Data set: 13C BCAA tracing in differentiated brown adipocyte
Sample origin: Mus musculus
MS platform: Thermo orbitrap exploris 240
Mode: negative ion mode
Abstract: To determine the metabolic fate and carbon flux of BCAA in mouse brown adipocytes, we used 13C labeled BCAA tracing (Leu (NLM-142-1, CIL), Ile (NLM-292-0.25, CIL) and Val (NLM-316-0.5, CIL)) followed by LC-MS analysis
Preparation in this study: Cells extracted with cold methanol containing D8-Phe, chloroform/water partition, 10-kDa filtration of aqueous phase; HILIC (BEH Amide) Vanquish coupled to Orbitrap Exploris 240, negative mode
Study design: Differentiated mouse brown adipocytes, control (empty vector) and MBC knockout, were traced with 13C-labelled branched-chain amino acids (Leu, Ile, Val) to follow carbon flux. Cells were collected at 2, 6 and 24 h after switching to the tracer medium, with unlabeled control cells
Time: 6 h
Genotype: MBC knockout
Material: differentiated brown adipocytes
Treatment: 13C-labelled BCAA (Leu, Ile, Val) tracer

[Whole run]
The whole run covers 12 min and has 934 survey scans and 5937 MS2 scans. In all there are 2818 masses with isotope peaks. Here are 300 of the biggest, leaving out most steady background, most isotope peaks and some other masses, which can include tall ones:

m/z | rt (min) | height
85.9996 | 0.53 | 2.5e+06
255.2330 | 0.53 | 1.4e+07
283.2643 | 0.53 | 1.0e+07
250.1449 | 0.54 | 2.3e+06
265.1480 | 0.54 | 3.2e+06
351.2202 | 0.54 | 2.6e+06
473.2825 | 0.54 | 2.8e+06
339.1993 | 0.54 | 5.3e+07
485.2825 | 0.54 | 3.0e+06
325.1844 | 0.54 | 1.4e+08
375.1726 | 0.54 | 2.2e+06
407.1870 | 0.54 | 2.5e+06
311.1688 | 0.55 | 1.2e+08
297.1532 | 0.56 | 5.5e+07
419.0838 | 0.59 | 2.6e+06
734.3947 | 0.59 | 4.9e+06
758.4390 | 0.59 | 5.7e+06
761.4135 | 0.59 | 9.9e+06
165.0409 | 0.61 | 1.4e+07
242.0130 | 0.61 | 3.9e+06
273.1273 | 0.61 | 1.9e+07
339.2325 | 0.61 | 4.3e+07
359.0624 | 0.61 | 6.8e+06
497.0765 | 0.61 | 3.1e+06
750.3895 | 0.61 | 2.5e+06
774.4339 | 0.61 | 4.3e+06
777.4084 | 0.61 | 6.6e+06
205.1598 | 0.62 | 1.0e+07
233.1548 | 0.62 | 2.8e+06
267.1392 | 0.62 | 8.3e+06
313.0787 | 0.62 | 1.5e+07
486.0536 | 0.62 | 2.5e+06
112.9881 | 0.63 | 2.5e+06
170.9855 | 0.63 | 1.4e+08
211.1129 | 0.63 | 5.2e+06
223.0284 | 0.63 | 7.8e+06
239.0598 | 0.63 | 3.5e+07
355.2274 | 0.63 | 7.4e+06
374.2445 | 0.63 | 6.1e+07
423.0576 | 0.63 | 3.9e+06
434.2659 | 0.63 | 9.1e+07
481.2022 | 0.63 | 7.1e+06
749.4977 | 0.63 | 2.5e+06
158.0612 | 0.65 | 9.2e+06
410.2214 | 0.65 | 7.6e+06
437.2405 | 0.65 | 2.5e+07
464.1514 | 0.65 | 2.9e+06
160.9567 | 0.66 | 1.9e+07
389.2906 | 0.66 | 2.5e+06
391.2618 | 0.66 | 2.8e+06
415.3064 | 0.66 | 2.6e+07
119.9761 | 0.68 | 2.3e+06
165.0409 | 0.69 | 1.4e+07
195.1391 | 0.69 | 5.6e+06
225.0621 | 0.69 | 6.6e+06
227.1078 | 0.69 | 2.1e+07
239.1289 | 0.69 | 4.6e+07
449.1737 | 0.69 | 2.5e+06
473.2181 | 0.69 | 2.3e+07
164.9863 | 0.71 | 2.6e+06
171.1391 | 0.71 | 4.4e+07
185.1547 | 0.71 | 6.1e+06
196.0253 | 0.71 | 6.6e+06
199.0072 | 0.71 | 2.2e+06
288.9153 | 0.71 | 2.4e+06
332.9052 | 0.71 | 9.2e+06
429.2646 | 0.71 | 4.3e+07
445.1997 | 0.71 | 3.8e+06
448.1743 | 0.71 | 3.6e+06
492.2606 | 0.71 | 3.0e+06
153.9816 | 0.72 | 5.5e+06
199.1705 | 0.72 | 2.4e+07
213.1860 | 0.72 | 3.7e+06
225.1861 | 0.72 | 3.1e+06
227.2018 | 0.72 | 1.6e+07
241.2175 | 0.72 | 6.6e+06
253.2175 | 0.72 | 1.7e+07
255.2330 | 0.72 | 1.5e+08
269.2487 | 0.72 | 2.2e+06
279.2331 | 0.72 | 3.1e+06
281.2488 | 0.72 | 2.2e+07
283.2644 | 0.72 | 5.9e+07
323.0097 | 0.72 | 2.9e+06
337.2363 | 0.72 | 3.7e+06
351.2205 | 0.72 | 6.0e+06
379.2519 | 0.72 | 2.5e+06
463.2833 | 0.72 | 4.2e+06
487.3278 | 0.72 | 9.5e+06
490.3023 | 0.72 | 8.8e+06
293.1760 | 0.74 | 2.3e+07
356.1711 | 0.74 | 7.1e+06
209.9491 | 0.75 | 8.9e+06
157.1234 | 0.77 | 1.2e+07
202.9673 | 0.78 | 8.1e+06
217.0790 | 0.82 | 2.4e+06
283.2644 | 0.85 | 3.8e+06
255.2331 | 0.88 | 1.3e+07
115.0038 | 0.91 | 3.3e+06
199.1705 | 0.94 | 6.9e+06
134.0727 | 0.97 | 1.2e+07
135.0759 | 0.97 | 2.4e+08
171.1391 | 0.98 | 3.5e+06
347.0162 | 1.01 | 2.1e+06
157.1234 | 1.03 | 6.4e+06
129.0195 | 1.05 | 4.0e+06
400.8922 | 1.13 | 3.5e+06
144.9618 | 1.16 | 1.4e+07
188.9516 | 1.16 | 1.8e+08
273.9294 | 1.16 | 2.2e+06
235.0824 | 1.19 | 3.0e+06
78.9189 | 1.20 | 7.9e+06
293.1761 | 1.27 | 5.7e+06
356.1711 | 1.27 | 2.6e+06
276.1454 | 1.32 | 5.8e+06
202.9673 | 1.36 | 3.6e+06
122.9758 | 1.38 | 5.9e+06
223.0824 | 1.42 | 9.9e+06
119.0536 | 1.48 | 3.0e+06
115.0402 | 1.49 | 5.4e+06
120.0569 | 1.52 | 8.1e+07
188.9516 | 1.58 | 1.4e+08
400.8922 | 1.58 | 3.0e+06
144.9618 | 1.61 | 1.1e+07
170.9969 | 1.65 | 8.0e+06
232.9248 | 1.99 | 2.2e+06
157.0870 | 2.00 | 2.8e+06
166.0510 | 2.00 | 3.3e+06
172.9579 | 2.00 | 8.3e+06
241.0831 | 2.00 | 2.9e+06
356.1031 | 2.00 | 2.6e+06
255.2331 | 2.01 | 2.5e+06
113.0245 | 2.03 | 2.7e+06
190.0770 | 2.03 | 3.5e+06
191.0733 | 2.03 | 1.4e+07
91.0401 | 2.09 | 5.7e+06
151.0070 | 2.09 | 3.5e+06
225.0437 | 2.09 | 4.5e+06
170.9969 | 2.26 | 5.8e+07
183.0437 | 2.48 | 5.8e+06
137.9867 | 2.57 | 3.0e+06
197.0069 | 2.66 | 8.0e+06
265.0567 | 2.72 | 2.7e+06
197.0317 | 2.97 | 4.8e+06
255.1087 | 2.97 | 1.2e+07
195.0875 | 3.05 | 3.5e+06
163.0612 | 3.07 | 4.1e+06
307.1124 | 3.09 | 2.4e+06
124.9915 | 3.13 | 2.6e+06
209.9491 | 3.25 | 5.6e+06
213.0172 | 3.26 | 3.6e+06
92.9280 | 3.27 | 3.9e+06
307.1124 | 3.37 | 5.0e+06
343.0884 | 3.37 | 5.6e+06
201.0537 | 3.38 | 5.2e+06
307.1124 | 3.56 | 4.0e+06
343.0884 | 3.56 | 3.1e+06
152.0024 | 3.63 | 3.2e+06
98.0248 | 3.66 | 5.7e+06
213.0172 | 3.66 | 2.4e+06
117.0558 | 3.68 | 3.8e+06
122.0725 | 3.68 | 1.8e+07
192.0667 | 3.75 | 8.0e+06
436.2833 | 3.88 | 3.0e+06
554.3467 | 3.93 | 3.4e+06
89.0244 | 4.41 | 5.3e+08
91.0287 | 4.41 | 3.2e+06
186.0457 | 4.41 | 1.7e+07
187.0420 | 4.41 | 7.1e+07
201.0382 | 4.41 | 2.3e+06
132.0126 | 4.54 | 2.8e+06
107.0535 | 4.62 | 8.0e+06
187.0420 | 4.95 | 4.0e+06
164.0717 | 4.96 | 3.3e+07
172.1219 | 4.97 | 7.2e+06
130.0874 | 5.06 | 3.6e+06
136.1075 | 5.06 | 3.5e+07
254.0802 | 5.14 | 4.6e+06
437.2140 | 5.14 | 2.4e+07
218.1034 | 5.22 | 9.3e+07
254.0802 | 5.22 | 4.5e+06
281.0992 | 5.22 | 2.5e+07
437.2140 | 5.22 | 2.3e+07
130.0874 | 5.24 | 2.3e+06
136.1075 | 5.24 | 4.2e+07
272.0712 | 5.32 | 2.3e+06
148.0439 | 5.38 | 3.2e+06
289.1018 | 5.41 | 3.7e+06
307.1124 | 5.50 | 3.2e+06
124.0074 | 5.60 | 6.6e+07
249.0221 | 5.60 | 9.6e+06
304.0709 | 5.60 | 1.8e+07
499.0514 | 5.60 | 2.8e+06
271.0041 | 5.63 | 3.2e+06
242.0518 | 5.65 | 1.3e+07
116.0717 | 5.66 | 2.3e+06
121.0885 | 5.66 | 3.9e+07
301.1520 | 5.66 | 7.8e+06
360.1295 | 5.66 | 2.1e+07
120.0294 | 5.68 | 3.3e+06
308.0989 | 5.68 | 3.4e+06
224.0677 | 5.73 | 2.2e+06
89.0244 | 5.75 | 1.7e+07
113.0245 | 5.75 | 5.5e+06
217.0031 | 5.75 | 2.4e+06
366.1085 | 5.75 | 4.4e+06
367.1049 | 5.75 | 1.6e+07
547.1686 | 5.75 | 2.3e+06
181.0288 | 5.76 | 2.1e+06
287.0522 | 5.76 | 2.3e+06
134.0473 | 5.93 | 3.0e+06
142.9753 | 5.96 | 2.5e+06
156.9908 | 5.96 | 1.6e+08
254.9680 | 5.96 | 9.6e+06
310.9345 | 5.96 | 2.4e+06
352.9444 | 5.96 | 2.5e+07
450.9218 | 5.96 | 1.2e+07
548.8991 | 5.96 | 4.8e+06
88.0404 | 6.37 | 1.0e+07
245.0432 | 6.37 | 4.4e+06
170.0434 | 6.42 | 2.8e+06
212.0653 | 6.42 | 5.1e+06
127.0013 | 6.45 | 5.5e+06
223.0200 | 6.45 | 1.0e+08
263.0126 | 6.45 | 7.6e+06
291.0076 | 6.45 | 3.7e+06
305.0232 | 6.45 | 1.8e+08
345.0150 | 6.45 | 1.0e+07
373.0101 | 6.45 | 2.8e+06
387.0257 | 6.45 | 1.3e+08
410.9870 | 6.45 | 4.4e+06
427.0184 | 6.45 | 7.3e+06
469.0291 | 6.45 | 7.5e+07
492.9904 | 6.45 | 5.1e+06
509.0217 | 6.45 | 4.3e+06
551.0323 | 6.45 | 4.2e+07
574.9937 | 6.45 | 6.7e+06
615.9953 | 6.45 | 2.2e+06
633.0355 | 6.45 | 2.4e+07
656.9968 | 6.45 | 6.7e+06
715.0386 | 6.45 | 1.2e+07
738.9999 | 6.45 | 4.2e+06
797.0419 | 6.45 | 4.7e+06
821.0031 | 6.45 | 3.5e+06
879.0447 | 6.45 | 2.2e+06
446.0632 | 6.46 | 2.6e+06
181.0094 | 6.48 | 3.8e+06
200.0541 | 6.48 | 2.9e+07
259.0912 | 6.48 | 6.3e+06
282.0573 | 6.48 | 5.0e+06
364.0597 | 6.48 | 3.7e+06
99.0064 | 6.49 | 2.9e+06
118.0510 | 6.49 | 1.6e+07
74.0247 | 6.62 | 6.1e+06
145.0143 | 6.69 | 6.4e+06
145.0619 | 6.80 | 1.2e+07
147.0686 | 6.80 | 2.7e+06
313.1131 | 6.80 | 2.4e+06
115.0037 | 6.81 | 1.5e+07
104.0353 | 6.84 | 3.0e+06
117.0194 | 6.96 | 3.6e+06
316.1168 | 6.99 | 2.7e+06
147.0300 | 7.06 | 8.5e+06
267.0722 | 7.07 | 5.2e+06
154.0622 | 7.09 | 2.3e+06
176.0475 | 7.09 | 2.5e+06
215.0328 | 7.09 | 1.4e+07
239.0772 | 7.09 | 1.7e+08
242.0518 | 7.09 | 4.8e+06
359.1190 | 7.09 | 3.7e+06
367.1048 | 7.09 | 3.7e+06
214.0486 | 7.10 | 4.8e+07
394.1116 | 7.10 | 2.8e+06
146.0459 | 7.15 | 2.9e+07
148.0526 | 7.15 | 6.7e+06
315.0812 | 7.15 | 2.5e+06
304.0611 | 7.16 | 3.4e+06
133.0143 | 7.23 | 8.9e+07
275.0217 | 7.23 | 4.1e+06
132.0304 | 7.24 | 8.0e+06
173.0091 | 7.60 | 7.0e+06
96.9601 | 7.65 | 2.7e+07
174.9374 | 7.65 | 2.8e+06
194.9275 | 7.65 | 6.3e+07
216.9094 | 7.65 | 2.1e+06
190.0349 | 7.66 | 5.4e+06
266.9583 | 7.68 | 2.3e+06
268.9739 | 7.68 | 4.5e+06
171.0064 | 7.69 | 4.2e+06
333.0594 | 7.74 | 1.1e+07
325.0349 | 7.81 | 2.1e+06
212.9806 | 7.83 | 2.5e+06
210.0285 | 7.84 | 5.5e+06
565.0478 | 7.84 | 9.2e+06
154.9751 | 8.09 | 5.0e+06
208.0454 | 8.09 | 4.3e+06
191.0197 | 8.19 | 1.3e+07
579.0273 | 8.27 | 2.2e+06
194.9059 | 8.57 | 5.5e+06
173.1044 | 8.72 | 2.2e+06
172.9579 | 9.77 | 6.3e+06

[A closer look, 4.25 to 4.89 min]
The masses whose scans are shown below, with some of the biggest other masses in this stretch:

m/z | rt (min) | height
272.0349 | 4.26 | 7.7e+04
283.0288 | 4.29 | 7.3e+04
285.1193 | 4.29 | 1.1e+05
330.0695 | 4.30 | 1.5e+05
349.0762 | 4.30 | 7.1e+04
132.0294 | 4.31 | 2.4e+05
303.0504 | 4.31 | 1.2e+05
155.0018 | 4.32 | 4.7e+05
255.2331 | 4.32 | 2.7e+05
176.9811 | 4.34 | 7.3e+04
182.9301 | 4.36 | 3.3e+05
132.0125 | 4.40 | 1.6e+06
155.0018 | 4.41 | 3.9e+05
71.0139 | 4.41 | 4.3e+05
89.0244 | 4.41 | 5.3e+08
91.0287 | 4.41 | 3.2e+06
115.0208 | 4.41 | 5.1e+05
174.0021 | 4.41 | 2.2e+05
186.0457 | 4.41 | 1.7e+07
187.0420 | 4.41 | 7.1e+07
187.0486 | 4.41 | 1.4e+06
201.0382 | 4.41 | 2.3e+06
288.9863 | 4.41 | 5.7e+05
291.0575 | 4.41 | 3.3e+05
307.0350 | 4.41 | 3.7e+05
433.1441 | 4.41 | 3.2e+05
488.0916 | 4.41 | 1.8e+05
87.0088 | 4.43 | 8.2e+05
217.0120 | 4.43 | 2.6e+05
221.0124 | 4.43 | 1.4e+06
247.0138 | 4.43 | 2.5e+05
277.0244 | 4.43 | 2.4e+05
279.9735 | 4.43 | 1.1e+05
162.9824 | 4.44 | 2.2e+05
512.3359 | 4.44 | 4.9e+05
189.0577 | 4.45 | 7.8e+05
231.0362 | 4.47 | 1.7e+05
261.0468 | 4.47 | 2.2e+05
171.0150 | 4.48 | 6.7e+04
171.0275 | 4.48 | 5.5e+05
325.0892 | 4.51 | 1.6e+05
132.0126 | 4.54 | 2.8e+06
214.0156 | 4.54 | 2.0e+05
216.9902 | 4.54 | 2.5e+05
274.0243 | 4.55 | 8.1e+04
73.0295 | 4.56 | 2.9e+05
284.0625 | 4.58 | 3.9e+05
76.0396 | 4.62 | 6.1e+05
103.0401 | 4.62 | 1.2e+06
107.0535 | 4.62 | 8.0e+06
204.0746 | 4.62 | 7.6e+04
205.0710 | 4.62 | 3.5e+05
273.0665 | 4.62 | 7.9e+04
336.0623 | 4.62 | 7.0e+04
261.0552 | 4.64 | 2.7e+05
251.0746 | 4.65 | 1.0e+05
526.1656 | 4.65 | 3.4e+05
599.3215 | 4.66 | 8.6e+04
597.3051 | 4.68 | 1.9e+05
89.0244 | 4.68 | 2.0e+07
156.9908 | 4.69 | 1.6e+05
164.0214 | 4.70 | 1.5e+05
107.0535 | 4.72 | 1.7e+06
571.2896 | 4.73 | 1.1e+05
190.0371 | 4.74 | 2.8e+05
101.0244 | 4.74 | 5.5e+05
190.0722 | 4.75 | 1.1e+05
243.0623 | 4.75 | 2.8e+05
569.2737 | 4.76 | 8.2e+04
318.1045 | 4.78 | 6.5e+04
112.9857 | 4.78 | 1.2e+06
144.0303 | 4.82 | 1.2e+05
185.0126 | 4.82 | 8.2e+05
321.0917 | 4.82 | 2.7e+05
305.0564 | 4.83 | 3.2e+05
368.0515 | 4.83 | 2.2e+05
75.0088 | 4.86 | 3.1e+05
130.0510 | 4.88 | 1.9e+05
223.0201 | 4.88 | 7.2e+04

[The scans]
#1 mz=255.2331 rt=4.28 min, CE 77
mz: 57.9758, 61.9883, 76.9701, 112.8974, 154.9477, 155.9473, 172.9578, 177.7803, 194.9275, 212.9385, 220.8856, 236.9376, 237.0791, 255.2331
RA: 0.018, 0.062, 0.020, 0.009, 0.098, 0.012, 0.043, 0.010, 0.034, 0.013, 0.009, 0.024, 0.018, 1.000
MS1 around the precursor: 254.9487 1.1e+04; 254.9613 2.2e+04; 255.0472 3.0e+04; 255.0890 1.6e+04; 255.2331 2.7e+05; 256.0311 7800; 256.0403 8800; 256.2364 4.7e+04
Ion formula probably C16H31O2-.

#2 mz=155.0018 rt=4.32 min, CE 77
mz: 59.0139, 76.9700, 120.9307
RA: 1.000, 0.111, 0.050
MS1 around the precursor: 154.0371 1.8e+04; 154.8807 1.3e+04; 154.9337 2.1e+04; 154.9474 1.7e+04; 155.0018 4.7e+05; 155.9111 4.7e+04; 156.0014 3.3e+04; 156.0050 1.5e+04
Ion formula probably C3H7O5S-.
Peaks:
59.0139 = C2H3O2-
76.9700 = CHO2S-

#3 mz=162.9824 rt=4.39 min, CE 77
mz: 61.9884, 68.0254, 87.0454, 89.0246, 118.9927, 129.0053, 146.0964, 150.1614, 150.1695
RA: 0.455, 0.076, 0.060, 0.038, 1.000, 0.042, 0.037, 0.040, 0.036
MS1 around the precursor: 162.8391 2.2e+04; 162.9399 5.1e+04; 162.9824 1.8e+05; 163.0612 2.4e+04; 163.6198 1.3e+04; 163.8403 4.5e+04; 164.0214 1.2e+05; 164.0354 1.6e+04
Ion formula probably C3F5O2-.
Peaks:
118.9927 = C2F5-

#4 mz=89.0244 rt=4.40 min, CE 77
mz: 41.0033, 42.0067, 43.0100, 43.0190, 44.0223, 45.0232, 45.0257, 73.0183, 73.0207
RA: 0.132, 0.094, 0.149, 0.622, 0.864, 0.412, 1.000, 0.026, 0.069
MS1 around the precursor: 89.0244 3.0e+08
Ion formula C3H5O3-; adduct and structure open. Much of the strong signal is not assigned to this ion.

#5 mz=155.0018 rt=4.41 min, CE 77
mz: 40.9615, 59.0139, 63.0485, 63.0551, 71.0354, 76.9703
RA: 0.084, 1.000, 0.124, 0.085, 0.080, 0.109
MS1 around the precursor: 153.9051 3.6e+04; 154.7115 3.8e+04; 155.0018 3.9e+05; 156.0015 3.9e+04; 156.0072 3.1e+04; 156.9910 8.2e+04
Ion formula probably C3H7O5S-. This scan alone may not settle the call.
Peaks:
59.0139 = C2H3O2-
76.9703 = CHO2S-

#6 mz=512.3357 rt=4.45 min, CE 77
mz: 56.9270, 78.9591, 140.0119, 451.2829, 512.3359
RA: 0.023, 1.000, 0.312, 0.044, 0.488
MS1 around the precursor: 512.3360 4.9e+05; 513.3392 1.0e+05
Precursor ion composition C24H51NO8P-; no structure assigned.
Peaks:
78.9591 = O3P-
140.0119 = C2H7NO4P-
451.2829 = C22H44O7P-
512.3359 = precursor

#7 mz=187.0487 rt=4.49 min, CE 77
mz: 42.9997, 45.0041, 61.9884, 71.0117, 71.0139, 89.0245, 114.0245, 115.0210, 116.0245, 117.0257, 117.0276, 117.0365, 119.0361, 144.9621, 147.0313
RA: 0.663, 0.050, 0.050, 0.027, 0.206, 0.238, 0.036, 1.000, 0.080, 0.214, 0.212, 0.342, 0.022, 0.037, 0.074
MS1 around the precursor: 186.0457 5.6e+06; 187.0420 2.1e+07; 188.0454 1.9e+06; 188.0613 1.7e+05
Fragments with one fitting formula: 71.0139 C3H3O2-. The spectrum may be mixed.

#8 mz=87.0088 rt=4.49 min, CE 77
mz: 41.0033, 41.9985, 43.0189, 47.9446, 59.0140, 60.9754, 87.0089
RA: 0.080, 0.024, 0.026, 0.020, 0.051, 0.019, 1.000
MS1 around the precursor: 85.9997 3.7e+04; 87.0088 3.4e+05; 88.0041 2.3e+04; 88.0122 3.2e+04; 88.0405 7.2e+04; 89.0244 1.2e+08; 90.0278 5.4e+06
Ion formula C3H3O3-; adduct and structure open.
Peaks:
41.0033 = C2HO-
43.0189 = C2H3O-
59.0140 = C2H3O2-
87.0089 = precursor

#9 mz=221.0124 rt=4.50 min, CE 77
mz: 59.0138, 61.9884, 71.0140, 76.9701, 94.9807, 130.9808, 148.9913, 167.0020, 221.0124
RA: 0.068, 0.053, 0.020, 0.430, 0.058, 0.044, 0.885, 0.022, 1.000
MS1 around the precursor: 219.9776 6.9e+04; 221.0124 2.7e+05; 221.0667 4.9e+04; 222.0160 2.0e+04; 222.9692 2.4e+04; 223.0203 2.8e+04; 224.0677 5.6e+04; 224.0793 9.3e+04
Best formula C7H10O6S as [M-H]-; not identified further.
Peaks:
59.0138 = C2H3O2-
76.9701 = CHO2S-
94.9807 = CH3O3S-
130.9808 = C4H3O3S-
148.9913 = C4H5O4S-
221.0124 = precursor

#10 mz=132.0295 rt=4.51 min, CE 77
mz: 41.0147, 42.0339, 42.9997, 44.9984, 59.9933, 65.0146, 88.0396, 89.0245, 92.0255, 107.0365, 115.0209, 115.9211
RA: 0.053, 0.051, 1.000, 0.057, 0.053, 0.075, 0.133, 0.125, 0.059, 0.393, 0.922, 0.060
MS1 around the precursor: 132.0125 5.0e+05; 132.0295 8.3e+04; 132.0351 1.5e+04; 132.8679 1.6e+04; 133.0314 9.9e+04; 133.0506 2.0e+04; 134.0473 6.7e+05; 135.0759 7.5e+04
Fragments with one fitting formula: 89.0245 C3H5O3-. The spectrum may be mixed.

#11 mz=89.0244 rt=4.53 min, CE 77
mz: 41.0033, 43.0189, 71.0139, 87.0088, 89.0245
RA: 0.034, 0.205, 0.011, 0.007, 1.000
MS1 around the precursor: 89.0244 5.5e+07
Ion formula C3H5O3-; adduct and structure open.
Peaks:
41.0033 = C2HO-
43.0189 = C2H3O-
71.0139 = C3H3O2-
89.0245 = precursor

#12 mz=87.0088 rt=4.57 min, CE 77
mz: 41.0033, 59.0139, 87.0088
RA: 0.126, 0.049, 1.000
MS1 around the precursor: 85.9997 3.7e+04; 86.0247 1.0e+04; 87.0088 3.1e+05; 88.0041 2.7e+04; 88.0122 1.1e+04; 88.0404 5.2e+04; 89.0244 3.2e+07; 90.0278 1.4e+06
Ion formula C3H3O3-; adduct and structure open.
Peaks:
41.0033 = C2HO-
59.0139 = C2H3O2-
87.0088 = precursor

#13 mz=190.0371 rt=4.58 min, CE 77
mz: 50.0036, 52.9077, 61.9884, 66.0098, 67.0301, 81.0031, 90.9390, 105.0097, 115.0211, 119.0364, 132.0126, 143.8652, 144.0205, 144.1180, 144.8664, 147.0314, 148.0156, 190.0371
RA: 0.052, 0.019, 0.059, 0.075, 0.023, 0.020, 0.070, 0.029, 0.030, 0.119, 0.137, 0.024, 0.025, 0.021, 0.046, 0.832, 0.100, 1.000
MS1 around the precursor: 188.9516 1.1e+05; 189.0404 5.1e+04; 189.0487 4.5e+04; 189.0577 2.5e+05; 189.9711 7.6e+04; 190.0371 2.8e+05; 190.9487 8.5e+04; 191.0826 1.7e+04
C7H4N5O2-; most likely C7H5N5O2 as [M-H]-. No structure assigned. Likely class: Pteridines and derivatives.
Peaks:
50.0036 = C3N-
119.0364 = C5H3N4-
190.0371 = precursor
Candidates for C7H5N5O2 [M-H]-, with the chance of each:
2-amino-4-oxo-1H-pteridine-6-carbaldehyde, Nc1nc(=O)c2nc(C=O)cnc2[nH]1 (35%)
7-amino-8H-pyrazino[2,3-e][1,3]diazepine-5,9-dione, Nc1nc(=O)c2nccnc2c(=O)[nH]1 (9%)
ADG, NC(=O)C1=C2C(=O)N=C(N)N=C2N=C1 (4%)
2-amino-7-methylpteridine-4,6-dione, CC1=NC2=NC(N)=NC(=O)C2=NC1=O (4%)
other (48%)

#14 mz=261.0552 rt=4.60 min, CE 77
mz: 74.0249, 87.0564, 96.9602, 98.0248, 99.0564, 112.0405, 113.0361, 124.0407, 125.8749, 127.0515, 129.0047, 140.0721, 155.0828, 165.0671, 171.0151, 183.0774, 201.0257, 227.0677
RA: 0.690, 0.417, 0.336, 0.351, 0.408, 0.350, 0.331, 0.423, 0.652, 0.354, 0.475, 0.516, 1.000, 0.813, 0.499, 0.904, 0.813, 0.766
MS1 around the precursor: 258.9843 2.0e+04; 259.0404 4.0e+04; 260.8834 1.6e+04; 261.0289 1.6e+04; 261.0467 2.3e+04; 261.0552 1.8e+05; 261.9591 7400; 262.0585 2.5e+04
Ion formula C9H13N2O5S-; adduct and structure open. Likely class: Carboxylic acids and derivatives.
Peaks:
74.0249 = C2H4NO2-
87.0564 = C3H7N2O-
96.9602 = HO4S-
98.0248 = C4H4NO2-
99.0564 = C4H7N2O-
112.0405 = C5H6NO2-
113.0361 = C4H5N2O2-
124.0407 = C6H6NO2-
127.0515 = C5H7N2O2-
140.0721 = C7H10NO2-
155.0828 = C7H11N2O2-
165.0671 = C8H9N2O2-
183.0774 = C8H11N2O3-
227.0677 = C9H11N2O5-

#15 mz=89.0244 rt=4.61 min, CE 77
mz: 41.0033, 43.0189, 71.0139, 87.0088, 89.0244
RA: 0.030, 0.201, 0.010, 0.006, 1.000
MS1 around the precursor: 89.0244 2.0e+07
Ion formula C3H5O3-; adduct and structure open.
Peaks:
41.0033 = C2HO-
43.0189 = C2H3O-
71.0139 = C3H3O2-
89.0244 = precursor

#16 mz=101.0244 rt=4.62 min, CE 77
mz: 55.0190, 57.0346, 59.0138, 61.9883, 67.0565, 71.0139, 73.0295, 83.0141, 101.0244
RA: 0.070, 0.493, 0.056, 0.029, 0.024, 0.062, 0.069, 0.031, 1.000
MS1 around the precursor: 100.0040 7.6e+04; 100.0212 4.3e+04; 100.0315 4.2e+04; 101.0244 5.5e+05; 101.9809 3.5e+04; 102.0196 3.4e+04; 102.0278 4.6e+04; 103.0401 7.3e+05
Ion formula C4H5O3-; adduct and structure open.
Peaks:
55.0190 = C3H3O-
57.0346 = C3H5O-
59.0138 = C2H3O2-
71.0139 = C3H3O2-
73.0295 = C3H5O2-
83.0141 = C4H3O2-
101.0244 = precursor

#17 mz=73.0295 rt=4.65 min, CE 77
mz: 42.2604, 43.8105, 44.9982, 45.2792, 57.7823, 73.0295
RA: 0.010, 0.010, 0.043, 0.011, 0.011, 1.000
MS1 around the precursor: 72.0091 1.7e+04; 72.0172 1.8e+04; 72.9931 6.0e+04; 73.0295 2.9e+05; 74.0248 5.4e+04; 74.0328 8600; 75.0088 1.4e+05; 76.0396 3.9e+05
Ion formula C3H5O2-; adduct and structure open. This scan alone may not settle the call.
Peaks:
44.9982 = CHO2-
73.0295 = precursor
Candidates, with the chance of each:
propionate, CCC(=O)O as [M-H]- (10%)
Hydroxyacetone, CC(=O)CO as [M-H]- (5%)
Glycerol, OCC(O)CO as [M-H-H2O]- (3%)
Methyl acetate, COC(C)=O as [M-H]- (3%)
other (79%)

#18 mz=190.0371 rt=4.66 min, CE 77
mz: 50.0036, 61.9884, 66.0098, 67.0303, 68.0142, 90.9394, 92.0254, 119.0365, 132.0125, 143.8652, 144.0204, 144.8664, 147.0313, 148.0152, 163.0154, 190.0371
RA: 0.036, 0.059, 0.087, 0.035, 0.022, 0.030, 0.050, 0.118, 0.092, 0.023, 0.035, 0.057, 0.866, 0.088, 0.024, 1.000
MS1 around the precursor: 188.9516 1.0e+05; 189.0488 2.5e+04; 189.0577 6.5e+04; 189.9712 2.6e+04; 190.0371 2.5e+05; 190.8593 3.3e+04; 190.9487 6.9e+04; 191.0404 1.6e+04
C7H4N5O2-; most likely C7H5N5O2 as [M-H]-. No structure assigned. Likely class: Pteridines and derivatives.
Peaks:
50.0036 = C3N-
92.0254 = C4H2N3-
119.0365 = C5H3N4-
190.0371 = precursor
Candidates for C7H5N5O2 [M-H]-, with the chance of each:
2-amino-4-oxo-1H-pteridine-6-carbaldehyde, Nc1nc(=O)c2nc(C=O)cnc2[nH]1 (35%)
7-amino-8H-pyrazino[2,3-e][1,3]diazepine-5,9-dione, Nc1nc(=O)c2nccnc2c(=O)[nH]1 (9%)
ADG, NC(=O)C1=C2C(=O)N=C(N)N=C2N=C1 (4%)
2-amino-7-methylpteridine-4,6-dione, CC1=NC2=NC(N)=NC(=O)C2=NC1=O (4%)
other (48%)

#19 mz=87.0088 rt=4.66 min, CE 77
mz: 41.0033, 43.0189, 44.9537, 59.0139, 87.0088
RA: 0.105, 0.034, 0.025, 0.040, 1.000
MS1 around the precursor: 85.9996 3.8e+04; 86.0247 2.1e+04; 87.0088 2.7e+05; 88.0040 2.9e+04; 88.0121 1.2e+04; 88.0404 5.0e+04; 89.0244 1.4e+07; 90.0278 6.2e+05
Ion formula C3H3O3-; adduct and structure open.
Peaks:
41.0033 = C2HO-
43.0189 = C2H3O-
59.0139 = C2H3O2-
87.0088 = precursor

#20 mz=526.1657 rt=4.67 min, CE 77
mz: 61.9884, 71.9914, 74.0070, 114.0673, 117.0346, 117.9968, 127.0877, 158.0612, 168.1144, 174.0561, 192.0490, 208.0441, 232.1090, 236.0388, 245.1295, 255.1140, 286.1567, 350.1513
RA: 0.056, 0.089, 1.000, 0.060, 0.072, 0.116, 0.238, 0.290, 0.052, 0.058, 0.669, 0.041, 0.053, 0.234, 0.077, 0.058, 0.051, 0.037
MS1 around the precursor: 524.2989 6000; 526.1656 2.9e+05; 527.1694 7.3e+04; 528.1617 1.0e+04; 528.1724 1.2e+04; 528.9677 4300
C26H28N3O7S-; most likely C26H29N3O7S as [M-H]-. No structure assigned.
Peaks:
71.9914 = C2H2NS-
74.0070 = C2H4NS-
114.0673 = C4H8N3O-
117.0346 = C8H5O-
117.9968 = C3H4NO2S-
127.0877 = C6H11N2O-
158.0612 = C10H8NO-
168.1144 = C8H14N3O-
174.0561 = C10H8NO2-
192.0490 = C10H10NOS-
208.0441 = C10H10NO2S-
232.1090 = C12H14N3O2-
236.0388 = C11H10NO3S-
245.1295 = C14H17N2O2-
255.1140 = C15H15N2O2-
286.1567 = C16H20N3O2-

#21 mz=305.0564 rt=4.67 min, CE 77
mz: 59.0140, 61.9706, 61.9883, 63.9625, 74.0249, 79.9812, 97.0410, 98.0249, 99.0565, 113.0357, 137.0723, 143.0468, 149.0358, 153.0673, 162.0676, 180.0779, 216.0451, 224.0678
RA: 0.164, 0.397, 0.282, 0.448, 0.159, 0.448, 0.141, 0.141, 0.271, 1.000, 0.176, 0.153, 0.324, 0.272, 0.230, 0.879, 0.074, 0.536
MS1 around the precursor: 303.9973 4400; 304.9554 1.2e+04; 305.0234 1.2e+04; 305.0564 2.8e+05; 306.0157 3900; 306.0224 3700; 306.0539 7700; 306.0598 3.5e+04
Ion formula probably C9H13N4O6S-.
Peaks:
59.0140 = C2H3O2-
74.0249 = C2H4NO2-
97.0410 = C4H5N2O-
98.0249 = C4H4NO2-
99.0565 = C4H7N2O-
113.0357 = C4H5N2O2-
137.0723 = C7H9N2O-
143.0468 = C5H7N2O3-
149.0358 = C7H5N2O2-
153.0673 = C7H9N2O2-
162.0676 = C8H8N3O-
180.0779 = C8H10N3O2-
216.0451 = C7H10N3O3S-
224.0678 = C9H10N3O4-

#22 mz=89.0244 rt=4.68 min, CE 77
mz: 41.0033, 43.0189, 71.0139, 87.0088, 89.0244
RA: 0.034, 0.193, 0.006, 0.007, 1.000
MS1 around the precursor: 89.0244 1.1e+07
Ion formula C3H5O3-; adduct and structure open.
Peaks:
41.0033 = C2HO-
43.0189 = C2H3O-
89.0244 = precursor

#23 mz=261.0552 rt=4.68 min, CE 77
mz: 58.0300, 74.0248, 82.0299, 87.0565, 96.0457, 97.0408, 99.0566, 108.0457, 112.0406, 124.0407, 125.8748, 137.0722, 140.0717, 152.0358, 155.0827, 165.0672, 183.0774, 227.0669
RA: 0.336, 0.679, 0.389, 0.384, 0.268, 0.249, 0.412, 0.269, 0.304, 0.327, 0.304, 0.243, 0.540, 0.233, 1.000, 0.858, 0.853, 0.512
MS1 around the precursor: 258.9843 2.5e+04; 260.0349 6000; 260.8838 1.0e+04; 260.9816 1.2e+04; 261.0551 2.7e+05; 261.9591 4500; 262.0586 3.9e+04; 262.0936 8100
Ion formula C9H13N2O5S-; adduct and structure open. Likely class: Carboxylic acids and derivatives.
Peaks:
58.0300 = C2H4NO-
74.0248 = C2H4NO2-
82.0299 = C4H4NO-
87.0565 = C3H7N2O-
96.0457 = C5H6NO-
97.0408 = C4H5N2O-
99.0566 = C4H7N2O-
108.0457 = C6H6NO-
112.0406 = C5H6NO2-
124.0407 = C6H6NO2-
137.0722 = C7H9N2O-
140.0717 = C7H10NO2-
152.0358 = C7H6NO3-
155.0827 = C7H11N2O2-
165.0672 = C8H9N2O2-
183.0774 = C8H11N2O3-
227.0669 = C9H11N2O5-

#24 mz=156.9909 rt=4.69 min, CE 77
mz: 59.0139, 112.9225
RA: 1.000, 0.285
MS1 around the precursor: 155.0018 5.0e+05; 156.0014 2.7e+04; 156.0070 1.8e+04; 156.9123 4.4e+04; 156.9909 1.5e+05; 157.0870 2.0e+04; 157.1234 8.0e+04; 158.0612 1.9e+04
Precursor loses H3PO4 to 59.0139. Fragments with one fitting formula: 59.0139 C2H3O2-. The spectrum may be mixed.

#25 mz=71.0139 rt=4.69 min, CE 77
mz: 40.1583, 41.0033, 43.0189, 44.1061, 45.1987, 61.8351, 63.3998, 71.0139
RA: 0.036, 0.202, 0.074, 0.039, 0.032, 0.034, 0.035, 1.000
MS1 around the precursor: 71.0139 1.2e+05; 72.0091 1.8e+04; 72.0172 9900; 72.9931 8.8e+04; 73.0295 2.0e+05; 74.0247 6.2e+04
Ion formula C3H3O2-; adduct and structure open. Possibly formed in the source.
Peaks:
41.0033 = C2HO-
43.0189 = C2H3O-
71.0139 = precursor

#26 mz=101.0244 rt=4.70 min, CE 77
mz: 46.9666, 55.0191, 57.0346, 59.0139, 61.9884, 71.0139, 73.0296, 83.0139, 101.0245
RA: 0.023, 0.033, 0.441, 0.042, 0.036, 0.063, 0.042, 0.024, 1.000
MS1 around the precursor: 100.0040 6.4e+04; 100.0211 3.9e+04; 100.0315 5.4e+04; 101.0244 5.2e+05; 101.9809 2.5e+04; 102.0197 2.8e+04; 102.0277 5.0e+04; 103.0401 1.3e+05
Ion formula C4H5O3-; adduct and structure open.
Peaks:
55.0191 = C3H3O-
57.0346 = C3H5O-
59.0139 = C2H3O2-
71.0139 = C3H3O2-
73.0296 = C3H5O2-
83.0139 = C4H3O2-
101.0245 = precursor

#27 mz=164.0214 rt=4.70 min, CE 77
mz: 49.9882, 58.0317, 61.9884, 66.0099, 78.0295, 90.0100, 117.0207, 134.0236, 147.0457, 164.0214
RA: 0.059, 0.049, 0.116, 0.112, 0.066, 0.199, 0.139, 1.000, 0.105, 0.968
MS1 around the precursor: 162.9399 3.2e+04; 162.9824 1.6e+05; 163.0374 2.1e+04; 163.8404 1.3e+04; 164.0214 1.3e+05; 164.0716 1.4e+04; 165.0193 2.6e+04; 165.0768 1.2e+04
Ion formula C5H2N5O2-; adduct and structure open.

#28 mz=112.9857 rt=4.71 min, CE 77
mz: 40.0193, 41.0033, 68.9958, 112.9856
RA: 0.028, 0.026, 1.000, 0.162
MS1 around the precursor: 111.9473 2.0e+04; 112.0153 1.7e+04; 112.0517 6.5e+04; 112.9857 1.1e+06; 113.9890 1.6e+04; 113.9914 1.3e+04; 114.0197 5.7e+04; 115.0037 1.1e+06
Likely Trifluoroacetic acid, O=C(O)C(F)(F)F (C2HF3O2, [M-H]-). Likely class: Carboxylic acids and derivatives.
Peaks:
68.9958 = CF3-
112.9856 = precursor
Candidates for C2HF3O2 [M-H]-, with the chance of each:
Trifluoroacetic acid, O=C(O)C(F)(F)F (82%)
other (18%)

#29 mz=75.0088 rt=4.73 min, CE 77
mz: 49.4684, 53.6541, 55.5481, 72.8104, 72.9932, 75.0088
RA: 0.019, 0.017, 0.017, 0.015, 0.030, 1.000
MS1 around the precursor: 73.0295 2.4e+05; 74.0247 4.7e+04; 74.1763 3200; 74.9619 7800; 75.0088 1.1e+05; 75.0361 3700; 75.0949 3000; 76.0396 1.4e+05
Ion formula C2H3O3-; adduct and structure open. This scan alone may not settle the call.

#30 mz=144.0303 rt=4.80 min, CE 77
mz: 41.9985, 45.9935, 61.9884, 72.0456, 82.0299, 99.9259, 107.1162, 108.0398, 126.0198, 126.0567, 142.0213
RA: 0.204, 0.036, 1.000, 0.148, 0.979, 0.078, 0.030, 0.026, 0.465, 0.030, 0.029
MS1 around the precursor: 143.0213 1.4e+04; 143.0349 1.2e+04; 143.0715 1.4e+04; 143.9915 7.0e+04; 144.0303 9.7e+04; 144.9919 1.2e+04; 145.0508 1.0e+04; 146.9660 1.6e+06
Ion formula C5H6NO4-; adduct and structure open.
Peaks:
41.9985 = CNO-
72.0456 = C3H6NO-
82.0299 = C4H4NO-
126.0198 = C5H4NO3-

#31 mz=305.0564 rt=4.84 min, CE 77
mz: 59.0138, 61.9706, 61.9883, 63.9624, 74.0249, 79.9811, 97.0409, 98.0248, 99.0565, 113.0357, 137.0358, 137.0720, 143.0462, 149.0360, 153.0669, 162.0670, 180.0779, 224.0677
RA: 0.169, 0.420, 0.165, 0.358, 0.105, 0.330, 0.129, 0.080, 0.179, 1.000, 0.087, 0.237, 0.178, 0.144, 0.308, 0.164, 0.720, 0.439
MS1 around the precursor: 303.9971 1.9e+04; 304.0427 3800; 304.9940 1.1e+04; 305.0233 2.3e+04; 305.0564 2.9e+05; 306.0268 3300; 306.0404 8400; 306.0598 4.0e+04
Ion formula probably C9H13N4O6S-.
Peaks:
59.0138 = C2H3O2-
74.0249 = C2H4NO2-
97.0409 = C4H5N2O-
98.0248 = C4H4NO2-
99.0565 = C4H7N2O-
113.0357 = C4H5N2O2-
137.0358 = C6H5N2O2-
137.0720 = C7H9N2O-
143.0462 = C5H7N2O3-
149.0360 = C7H5N2O2-
153.0669 = C7H9N2O2-
162.0670 = C8H8N3O-
180.0779 = C8H10N3O2-
224.0677 = C9H10N3O4-

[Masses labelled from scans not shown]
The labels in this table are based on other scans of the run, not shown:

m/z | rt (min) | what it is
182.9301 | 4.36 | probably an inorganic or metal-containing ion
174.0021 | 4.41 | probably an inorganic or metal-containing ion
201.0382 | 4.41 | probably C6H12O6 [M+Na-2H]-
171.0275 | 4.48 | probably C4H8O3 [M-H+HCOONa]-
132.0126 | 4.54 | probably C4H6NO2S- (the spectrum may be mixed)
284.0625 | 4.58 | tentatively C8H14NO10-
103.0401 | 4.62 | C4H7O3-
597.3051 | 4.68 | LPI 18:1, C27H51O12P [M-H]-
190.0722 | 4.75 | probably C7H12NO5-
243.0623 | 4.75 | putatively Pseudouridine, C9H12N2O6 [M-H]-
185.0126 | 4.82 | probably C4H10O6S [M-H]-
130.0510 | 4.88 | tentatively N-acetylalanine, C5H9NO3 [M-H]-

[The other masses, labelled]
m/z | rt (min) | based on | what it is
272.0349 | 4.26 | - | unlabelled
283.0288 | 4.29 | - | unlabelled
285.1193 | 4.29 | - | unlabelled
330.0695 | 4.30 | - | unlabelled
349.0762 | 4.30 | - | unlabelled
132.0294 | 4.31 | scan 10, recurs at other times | unlabelled (perhaps background, or a peak's tail)
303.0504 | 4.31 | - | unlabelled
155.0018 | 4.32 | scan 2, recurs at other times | tentatively C3H7O5S- (perhaps background, or a peak's tail)
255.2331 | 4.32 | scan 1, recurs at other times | tentatively C16H31O2- (perhaps background, or a peak's tail)
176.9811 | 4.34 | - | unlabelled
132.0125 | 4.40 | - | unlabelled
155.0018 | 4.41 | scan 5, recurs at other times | tentatively C3H7O5S- (perhaps background, or a peak's tail)
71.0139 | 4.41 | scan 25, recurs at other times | C3H3O2- (perhaps background, or a peak's tail)
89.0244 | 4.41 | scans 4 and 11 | probably C3H5O3- (the spectrum may be mixed)
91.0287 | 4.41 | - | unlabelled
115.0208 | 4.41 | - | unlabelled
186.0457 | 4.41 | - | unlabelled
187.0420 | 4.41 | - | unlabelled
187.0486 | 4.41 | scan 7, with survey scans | probably an isotope peak of 186.0457
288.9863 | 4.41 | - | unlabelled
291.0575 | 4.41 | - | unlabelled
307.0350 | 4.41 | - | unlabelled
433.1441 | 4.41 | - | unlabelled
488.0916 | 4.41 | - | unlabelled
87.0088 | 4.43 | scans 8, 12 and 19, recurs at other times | C3H3O3- (perhaps background, or a peak's tail)
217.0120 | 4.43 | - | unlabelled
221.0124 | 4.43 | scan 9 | probably C7H10O6S [M-H]-
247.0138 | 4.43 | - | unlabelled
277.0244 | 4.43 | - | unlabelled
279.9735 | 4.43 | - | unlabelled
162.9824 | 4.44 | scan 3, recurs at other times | tentatively C3F5O2- (perhaps background, or a peak's tail)
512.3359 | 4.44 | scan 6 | C24H51NO8P-
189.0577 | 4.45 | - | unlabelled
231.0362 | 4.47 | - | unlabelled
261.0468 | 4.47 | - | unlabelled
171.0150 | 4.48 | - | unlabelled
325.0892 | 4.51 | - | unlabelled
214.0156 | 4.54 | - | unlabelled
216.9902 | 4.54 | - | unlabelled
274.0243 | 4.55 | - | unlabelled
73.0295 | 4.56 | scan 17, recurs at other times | probably C3H5O2- (perhaps background, or a peak's tail)
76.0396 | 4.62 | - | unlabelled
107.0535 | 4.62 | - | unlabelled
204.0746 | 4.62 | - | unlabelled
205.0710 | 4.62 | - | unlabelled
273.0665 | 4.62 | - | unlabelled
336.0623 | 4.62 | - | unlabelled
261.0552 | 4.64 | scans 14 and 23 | C9H13N2O5S-
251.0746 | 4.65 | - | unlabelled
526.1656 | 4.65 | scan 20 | probably C26H29N3O7S [M-H]-
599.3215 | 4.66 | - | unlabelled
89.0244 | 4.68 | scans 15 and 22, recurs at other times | C3H5O3- (perhaps background, or a peak's tail)
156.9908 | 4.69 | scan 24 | unlabelled
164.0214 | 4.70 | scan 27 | probably C5H2N5O2-
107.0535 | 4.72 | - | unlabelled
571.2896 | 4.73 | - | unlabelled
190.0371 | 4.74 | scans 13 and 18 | probably C7H5N5O2 [M-H]-
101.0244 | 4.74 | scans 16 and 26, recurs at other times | C4H5O3- (perhaps background, or a peak's tail)
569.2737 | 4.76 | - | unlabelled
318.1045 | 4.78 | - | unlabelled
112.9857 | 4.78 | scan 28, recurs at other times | likely Trifluoroacetic acid, C2HF3O2 [M-H]-, usually a lab contaminant (perhaps background, or a peak's tail)
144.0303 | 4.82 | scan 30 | C5H6NO4-
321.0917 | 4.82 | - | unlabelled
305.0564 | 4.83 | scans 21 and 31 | tentatively C9H13N4O6S-
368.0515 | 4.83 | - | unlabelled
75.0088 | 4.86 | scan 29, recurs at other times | probably C2H3O3- (perhaps background, or a peak's tail)
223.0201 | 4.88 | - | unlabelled